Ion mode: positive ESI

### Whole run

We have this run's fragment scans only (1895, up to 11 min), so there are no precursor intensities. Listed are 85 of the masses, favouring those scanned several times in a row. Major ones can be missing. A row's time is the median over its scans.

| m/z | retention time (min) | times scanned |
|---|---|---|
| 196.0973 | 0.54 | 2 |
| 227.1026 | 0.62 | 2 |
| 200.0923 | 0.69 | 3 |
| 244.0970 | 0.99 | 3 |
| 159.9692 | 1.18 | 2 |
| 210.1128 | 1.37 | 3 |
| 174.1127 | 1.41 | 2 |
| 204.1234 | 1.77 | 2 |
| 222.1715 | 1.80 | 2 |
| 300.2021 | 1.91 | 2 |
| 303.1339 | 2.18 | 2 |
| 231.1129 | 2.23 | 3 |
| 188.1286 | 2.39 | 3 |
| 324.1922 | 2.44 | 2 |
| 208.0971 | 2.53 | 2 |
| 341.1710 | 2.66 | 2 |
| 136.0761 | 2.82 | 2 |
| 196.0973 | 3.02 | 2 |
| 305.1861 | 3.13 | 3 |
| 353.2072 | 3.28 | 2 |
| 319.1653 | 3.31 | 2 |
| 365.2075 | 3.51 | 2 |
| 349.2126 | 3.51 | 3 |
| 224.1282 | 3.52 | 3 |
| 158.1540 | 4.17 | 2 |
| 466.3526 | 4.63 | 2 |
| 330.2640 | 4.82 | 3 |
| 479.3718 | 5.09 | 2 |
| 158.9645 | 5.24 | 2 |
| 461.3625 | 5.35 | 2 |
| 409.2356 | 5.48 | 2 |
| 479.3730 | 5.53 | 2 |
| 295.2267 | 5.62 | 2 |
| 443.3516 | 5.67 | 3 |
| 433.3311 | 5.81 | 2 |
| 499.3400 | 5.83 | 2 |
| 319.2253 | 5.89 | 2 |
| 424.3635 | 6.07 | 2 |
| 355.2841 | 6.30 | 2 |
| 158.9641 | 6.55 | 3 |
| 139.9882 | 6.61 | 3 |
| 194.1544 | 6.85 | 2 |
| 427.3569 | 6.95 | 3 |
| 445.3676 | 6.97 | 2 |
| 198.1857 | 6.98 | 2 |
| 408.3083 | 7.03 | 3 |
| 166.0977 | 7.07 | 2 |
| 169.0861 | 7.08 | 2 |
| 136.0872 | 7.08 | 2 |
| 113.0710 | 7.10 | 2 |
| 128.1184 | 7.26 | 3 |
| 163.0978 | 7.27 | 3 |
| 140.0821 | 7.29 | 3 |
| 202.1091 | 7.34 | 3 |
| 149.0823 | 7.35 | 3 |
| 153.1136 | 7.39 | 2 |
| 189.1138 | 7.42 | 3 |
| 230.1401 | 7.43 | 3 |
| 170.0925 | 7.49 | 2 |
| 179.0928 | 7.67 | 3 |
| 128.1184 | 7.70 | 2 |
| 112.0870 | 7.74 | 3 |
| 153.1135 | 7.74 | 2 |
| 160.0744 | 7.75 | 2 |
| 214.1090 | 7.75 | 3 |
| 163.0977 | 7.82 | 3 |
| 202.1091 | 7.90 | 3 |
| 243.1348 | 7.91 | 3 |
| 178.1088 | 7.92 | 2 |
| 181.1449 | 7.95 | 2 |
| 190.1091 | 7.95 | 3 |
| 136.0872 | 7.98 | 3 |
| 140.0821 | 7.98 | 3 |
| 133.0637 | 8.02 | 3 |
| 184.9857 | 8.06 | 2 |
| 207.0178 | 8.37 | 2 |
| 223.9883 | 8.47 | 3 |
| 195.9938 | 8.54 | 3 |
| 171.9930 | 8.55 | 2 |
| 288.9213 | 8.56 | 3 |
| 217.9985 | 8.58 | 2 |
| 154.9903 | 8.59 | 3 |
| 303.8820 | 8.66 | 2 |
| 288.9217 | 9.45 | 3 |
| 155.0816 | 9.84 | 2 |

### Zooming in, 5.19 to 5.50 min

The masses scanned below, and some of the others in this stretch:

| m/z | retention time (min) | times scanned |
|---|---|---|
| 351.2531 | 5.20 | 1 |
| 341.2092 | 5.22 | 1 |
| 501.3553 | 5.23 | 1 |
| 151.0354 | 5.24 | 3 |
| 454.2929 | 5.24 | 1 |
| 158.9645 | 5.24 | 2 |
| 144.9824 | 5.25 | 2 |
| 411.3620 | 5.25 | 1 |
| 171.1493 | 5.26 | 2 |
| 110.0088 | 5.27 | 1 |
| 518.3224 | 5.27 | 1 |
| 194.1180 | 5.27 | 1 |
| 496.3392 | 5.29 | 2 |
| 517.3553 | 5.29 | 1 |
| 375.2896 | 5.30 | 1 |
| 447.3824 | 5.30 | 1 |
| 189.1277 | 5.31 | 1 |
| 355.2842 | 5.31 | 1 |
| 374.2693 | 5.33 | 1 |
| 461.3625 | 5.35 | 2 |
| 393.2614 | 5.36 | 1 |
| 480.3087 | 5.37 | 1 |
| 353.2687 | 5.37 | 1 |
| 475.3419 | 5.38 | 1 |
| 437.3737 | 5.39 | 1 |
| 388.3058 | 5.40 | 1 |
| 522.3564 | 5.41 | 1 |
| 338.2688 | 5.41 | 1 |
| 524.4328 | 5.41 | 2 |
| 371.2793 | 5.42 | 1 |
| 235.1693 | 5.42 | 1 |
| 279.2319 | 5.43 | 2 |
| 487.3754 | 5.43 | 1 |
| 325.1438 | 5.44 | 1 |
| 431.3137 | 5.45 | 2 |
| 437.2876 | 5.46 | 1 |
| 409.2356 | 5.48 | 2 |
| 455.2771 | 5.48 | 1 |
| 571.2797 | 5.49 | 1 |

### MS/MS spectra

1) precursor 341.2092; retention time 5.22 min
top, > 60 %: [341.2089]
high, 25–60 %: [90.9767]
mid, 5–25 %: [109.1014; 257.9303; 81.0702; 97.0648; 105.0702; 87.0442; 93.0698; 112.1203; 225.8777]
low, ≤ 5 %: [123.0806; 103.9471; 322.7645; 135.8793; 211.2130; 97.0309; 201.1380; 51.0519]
Low-mass fragments fit 123.0806 C8H11O+, 109.1014 C8H13+, 105.0702 C8H9+, 97.0648 C6H9O+, 93.0698 C7H9+, 87.0442 C4H7O2+, 81.0702 C6H9+.

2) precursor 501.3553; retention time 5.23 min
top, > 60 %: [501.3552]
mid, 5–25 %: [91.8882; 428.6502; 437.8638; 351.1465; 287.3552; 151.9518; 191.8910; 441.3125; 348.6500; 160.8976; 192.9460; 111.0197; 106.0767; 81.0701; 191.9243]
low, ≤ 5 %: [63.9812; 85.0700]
Tentative composition C29H50NaO5+. This ion alone may not settle the call.

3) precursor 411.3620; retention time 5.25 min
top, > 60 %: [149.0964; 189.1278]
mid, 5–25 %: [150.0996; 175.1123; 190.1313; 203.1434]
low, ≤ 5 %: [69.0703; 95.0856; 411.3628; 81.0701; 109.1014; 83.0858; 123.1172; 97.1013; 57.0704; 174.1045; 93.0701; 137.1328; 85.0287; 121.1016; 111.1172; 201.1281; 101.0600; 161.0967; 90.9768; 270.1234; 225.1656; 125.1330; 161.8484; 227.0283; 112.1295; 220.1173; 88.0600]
[M+H]+ of C29H46O; a weak lead is CC(C)=CCCC(C)CCCC(C)=CCCC1(C)CCc2cc(C)c(C)c(C)c2O1 or something close to it. Confidence 0.51. Class: Prenol lipids.
Chance of each structure:
CC(C)=CCCC(C)CCCC(C)=CCCC1(C)CCc2cc(C)c(C)c(C)c2O1 as [M+H]+, p=0.09
CC(C)=CCCC(C)CCCC(C)CCCC1(C)CCc2c(C)c(O)c(C)c(C)c2O1 as [M+H-H2O]+, p=0.06
CC(C)=CCCC(C)CCCC(C)=CCCC1(C)CCc2c(C)cc(C)c(C)c2O1 as [M+H]+ (in silico), p=0.03
something else, p=0.82
Fragment ions:
411.3628: C29H47O+ precursor
203.1434: C14H19O+
189.1278: C13H17O+
175.1123: C12H15O+
149.0964: C10H13O+
95.0856: C7H11+
81.0701: C6H9+
69.0703: C5H9+

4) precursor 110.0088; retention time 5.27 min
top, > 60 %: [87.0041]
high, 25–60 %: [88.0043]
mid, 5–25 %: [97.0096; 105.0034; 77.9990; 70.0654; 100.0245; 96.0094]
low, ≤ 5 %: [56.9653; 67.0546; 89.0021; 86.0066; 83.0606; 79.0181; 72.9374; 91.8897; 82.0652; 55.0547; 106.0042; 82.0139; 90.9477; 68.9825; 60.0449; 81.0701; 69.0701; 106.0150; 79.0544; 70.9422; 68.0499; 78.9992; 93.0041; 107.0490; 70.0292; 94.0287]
Likely magnesium adduct ion: MgC3H4NO2+. Confidence 0.94.

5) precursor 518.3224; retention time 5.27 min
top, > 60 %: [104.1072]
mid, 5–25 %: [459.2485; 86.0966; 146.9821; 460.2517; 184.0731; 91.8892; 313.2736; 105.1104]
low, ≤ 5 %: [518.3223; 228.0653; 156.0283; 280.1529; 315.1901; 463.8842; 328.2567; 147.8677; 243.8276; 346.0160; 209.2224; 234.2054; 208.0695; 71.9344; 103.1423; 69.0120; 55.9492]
Probably LPC 16:0, C24H50NO7P, as [M+Na]+. Confidence 0.87.
Fragment ions:
518.3223: C24H50NNaO7P+ precursor
459.2485: C21H41NaO7P+ loss of C3H9N
313.2736: C19H37O3+
146.9821: C2H5NaO4P+
104.1072: C5H14NO+
86.0966: C5H12N+

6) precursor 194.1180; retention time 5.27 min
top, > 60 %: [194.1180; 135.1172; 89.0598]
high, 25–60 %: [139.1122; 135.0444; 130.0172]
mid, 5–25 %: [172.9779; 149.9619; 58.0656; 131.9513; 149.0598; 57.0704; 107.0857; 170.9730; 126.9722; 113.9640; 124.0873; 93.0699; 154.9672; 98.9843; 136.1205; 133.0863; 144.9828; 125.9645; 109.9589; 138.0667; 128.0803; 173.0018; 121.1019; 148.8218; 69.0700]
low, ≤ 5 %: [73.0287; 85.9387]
Tentative composition C11H16NO2+. A better scan would help confirm this. Confidence 0.78.
Chance of each structure:
(3-carboxyphenyl)methyl-trimethylazanium, C[N+](C)(C)Cc1cccc(C(=O)O)c1 as [M]+, p=0.24
(4-carboxyphenyl)methyl-trimethylazanium, C[N+](C)(C)Cc1ccc(C(=O)O)cc1 as [M]+, p=0.13
1,3-Benzodioxolylbutanamine, CCC(N)Cc1ccc2c(c1)OCO2 as [M+H]+, p=0.05
something else, p=0.58
Fragment ions:
194.1180: C11H16NO2+ precursor
149.0598: C9H9O2+ loss of C2H7N
139.1122: C9H15O+ loss of C2HNO
135.1172: C10H15+ loss of CHNO2
135.0444: C8H7O2+ loss of C3H9N
121.1019: C9H13+ loss of C2H3NO2
107.0857: C8H11+ loss of C3H5NO2
93.0699: C7H9+ loss of C4H7NO2
73.0287: C3H5O2+ loss of C8H11N
69.0700: C5H9+ loss of C6H7NO2
58.0656: C3H8N+ loss of C8H8O2
57.0704: C4H9+ loss of C7H7NO2

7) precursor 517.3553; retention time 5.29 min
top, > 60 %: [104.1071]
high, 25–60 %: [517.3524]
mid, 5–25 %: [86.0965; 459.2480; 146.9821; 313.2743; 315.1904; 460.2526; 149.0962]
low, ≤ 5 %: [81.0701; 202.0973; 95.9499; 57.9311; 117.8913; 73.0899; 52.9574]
Low-mass fragments fit 149.0962 C10H13O+, 104.1071 C5H14NO+, 86.0965 C5H12N+.

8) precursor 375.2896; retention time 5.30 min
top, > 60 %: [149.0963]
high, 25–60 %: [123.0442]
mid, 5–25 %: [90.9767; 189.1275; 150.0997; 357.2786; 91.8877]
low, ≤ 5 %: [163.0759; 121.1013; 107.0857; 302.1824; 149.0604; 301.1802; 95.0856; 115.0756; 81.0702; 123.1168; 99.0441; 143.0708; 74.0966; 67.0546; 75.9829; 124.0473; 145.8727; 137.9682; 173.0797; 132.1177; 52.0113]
Tentative composition C24H39O3+. Confidence 0.65.
Fragment ions:
357.2786: C24H37O2+ loss of H2O
189.1275: C13H17O+ loss of C11H22O2
163.0759: C10H11O2+
149.0963: C10H13O+
123.0442: C7H7O2+
121.1013: C9H13+
107.0857: C8H11+

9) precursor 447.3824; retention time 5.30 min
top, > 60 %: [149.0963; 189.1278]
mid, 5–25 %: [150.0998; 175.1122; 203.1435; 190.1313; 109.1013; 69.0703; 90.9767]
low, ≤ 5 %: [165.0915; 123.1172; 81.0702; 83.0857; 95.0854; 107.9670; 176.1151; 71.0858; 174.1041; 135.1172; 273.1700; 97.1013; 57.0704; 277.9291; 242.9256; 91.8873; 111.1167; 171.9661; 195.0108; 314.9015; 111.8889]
Ion C29H51O3+, likely [M+H]+ of C29H50O3; structure open. Confidence 0.95. Class: Prenol lipids.
Chance of each structure for C29H50O3 [M+H]+:
13-hydroxy-alpha-tocopherol, Cc1c(C)c2c(c(C)c1O)CCC(C)(CCCC(C)CCCC(C)CCCC(C)CO)O2, p=0.07
Cc1c(C)c2c(c(C)c1O)CCC(C)(CCCC(C)CCCC(C)CCCC(C)(C)O)O2, p=0.05
Tocopherylquinone, CC1=C(C)C(=O)C(CCC(C)(O)CCCC(C)CCCC(C)CCCC(C)C)=C(C)C1=O, p=0.03
something else, p=0.85
Fragment ions:
203.1435: C14H19O+
189.1278: C13H17O+
175.1122: C12H15O+
165.0915: C10H13O2+
149.0963: C10H13O+
109.1013: C8H13+
69.0703: C5H9+

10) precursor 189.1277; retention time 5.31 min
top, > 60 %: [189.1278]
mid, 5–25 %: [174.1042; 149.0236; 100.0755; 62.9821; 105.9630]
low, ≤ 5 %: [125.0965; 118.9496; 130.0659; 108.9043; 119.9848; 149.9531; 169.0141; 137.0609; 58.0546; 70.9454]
Tentative composition C13H17O+. A better scan would help confirm this.

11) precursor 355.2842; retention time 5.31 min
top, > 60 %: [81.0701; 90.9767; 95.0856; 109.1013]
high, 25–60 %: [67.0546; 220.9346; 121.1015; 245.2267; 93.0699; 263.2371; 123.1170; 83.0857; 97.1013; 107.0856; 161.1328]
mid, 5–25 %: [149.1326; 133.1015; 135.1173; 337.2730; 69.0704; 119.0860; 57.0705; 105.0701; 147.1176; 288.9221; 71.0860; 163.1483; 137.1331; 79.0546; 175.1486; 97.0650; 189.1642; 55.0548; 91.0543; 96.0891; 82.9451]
Ion C21H39O4+, likely [M+H]+ of C21H38O4; structure open. Confidence 0.94.
Fragment ions:
337.2730: C21H37O3+ loss of H2O
263.2371: C18H31O+ loss of C3H8O3
245.2267: C18H29+
189.1642: C14H21+
175.1486: C13H19+
163.1483: C12H19+ loss of C9H20O4
161.1328: C12H17+
149.1326: C11H17+
147.1176: C11H15+
137.1331: C10H17+
135.1173: C10H15+
133.1015: C10H13+
123.1170: C9H15+
121.1015: C9H13+
119.0860: C9H11+
109.1013: C8H13+
107.0856: C8H11+
105.0701: C8H9+
97.1013: C7H13+
97.0650: C6H9O+
95.0856: C7H11+
93.0699: C7H9+
91.0543: C7H7+
83.0857: C6H11+
81.0701: C6H9+
79.0546: C6H7+
71.0860: C5H11+
69.0704: C5H9+
67.0546: C5H7+
57.0705: C4H9+
55.0548: C4H7+

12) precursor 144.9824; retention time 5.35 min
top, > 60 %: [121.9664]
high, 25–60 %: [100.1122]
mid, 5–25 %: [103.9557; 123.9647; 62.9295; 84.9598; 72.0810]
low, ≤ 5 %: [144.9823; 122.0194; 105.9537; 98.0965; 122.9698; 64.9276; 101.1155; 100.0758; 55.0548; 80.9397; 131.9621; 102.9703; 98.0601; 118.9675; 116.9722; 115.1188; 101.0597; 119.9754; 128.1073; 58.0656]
Reads as inorganic or metal-containing ion. Confidence 0.80.

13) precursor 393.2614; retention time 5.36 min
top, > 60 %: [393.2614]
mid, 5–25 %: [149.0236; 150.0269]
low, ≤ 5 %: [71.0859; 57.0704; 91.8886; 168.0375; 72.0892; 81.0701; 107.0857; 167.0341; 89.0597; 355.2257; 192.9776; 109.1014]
Low-mass fragments fit 109.1014 C8H13+, 107.0857 C8H11+, 89.0597 C4H9O2+, 81.0701 C6H9+, 71.0859 C5H11+, 57.0704 C4H9+.

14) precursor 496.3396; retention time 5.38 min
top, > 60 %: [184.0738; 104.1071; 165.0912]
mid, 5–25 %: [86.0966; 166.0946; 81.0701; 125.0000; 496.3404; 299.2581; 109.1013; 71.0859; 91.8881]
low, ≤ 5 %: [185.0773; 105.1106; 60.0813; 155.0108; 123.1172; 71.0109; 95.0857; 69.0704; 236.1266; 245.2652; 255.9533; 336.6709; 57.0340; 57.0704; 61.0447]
Comes out with scan 5, and together they fit one molecule, C24H50NO7P, as [M+Na]+ there and [M+H]+ here. LPC 16:0, C24H50NO7P, [M+H]+; lysophosphatidylcholine by its class-specific fragments.
Fragment ions:
496.3404: C24H51NO7P+ precursor
299.2581: C18H35O3+ loss of C6H16NO4P
184.0738: C5H15NO4P+
165.0912: C10H13O2+
155.0108: C3H8O5P+
125.0000: C2H6O4P+
123.1172: C9H15+
109.1013: C8H13+
104.1071: C5H14NO+
86.0966: C5H12N+
81.0701: C6H9+
71.0859: C5H11+
60.0813: C3H10N+

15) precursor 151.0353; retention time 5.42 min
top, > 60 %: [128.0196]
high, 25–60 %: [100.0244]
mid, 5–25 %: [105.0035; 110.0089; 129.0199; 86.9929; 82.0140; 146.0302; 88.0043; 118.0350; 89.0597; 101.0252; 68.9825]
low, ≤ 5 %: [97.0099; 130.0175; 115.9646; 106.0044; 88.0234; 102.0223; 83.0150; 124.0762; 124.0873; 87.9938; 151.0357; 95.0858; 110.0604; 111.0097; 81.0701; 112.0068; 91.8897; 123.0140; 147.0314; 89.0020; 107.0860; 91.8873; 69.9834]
Likely magnesium adduct ion: MgC5H7N2O2+. Confidence 0.79.

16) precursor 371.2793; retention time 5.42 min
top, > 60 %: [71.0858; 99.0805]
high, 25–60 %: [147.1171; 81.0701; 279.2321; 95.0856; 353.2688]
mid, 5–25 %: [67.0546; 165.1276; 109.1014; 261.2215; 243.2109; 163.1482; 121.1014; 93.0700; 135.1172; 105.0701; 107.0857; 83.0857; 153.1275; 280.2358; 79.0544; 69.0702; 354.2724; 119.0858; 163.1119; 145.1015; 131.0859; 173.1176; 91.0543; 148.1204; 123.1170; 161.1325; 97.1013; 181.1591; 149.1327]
Probably MG 18:2;O, C21H38O5, as [M+H]+. Confidence 0.70.
Fragment ions:
353.2688: C21H37O4+ loss of H2O
279.2321: C18H31O2+ loss of C3H8O3
261.2215: C18H29O+
243.2109: C18H27+
181.1591: C12H21O+ loss of C9H18O4
173.1176: C9H17O3+ loss of C12H22O2
165.1276: C11H17O+
163.1482: C12H19+
163.1119: C11H15O+
161.1325: C12H17+
153.1275: C10H17O+
149.1327: C11H17+
147.1171: C11H15+
145.1015: C11H13+
135.1172: C10H15+
131.0859: C10H11+
123.1170: C9H15+
121.1014: C9H13+
119.0858: C9H11+
109.1014: C8H13+
107.0857: C8H11+
105.0701: C8H9+
99.0805: C6H11O+
97.1013: C7H13+
95.0856: C7H11+
93.0700: C7H9+
91.0543: C7H7+
83.0857: C6H11+
81.0701: C6H9+
79.0544: C6H7+
71.0858: C5H11+
69.0702: C5H9+
67.0546: C5H7+

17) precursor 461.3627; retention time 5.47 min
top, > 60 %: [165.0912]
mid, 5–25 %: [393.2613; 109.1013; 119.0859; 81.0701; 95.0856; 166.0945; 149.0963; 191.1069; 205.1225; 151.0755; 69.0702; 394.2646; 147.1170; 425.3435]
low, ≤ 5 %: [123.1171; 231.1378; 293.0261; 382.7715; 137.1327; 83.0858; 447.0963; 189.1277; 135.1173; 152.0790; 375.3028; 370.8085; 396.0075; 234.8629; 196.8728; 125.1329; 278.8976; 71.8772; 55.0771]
[M+H]+ of C29H48O4; a weak lead is 13'-carboxy-alpha-tocopherol, Cc1c(C)c2c(c(C)c1O)CCC(C)(CCCC(C)CCCC(C)CCCC(C)C(=O)O)O2 or something close to it. Confidence 0.52.
Fragment ions:
425.3435: C29H45O2+ loss of 2 H2O
231.1378: C15H19O2+
205.1225: C13H17O2+
191.1069: C12H15O2+
165.0912: C10H13O2+
151.0755: C9H11O2+
149.0963: C10H13O+
147.1170: C11H15+
137.1327: C10H17+
123.1171: C9H15+
119.0859: C9H11+
109.1013: C8H13+
95.0856: C7H11+
83.0858: C6H11+
81.0701: C6H9+
69.0702: C5H9+

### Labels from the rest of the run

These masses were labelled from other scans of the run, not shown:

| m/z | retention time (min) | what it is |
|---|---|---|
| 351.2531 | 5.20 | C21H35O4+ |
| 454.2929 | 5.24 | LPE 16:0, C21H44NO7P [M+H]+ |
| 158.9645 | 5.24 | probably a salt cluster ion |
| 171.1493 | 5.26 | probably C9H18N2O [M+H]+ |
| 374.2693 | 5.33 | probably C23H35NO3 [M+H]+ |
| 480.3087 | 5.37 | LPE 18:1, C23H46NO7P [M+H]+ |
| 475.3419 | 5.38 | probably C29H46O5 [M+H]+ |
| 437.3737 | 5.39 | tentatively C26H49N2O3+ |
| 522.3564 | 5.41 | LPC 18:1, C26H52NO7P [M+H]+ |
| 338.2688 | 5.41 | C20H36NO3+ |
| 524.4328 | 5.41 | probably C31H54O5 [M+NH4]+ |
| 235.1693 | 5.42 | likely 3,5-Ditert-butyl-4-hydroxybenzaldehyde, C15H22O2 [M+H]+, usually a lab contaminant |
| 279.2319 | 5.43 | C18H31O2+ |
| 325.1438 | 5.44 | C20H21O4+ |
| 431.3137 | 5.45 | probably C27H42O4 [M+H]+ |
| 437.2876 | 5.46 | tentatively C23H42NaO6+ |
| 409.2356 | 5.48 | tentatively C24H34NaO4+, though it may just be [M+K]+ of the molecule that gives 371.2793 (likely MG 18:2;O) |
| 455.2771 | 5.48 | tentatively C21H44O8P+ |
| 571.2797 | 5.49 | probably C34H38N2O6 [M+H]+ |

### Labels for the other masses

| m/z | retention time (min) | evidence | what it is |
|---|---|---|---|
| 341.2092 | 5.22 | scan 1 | unknown |
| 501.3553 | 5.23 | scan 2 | tentatively C29H50NaO5+ |
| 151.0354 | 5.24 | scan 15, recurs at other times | probably a magnesium adduct ion (perhaps background, or a peak's tail) |
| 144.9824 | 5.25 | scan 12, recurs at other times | probably an inorganic or metal-containing ion (perhaps background, or a peak's tail) |
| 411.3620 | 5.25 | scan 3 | tentatively CC(C)=CCCC(C)CCCC(C)=CCCC1(C)CCc2cc(C)c(C)c(C)c2O1 or an isomer, C29H46O [M+H]+ |
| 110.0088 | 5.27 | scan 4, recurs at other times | probably a magnesium adduct ion (perhaps background, or a peak's tail) |
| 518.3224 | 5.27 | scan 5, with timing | probably [M+Na]+ of the molecule that gives 496.3392 (LPC 16:0) |
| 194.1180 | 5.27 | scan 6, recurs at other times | tentatively C11H16NO2+ (perhaps background, or a peak's tail) |
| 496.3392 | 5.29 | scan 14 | LPC 16:0, C24H50NO7P [M+H]+ |
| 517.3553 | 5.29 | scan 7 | unknown |
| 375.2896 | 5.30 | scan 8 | tentatively C24H39O3+ |
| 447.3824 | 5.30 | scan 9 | probably C29H50O3 [M+H]+ |
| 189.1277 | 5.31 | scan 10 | tentatively C13H17O+ |
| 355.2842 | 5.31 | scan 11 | probably C21H38O4 [M+H]+ |
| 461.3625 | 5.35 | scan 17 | tentatively 13'-carboxy-alpha-tocopherol or an isomer, C29H48O4 [M+H]+ |
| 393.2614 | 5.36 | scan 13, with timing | probably [M+Na]+ of the molecule that gives 371.2793 (likely MG 18:2;O) |
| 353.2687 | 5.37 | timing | probably [M+H-H2O]+ of the molecule that gives 371.2793 (likely MG 18:2;O) |
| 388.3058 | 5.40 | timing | probably [M+NH4]+ of the molecule that gives 371.2793 (likely MG 18:2;O) |
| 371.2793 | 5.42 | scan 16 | likely MG 18:2;O, C21H38O5 [M+H]+ |
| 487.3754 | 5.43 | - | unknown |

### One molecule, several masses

- At 5.29 min, 2 masses probably come from one molecule, LPC 16:0 (C24H50NO7P): 496.3392 [M+H]+ and 518.3224 [M+Na]+.
- At 5.42 min, 4 masses probably come from one molecule, likely MG 18:2;O (C21H38O5): 371.2793 [M+H]+, 393.2614 [M+Na]+, 388.3058 [M+NH4]+ and 353.2687 [M+H-H2O]+.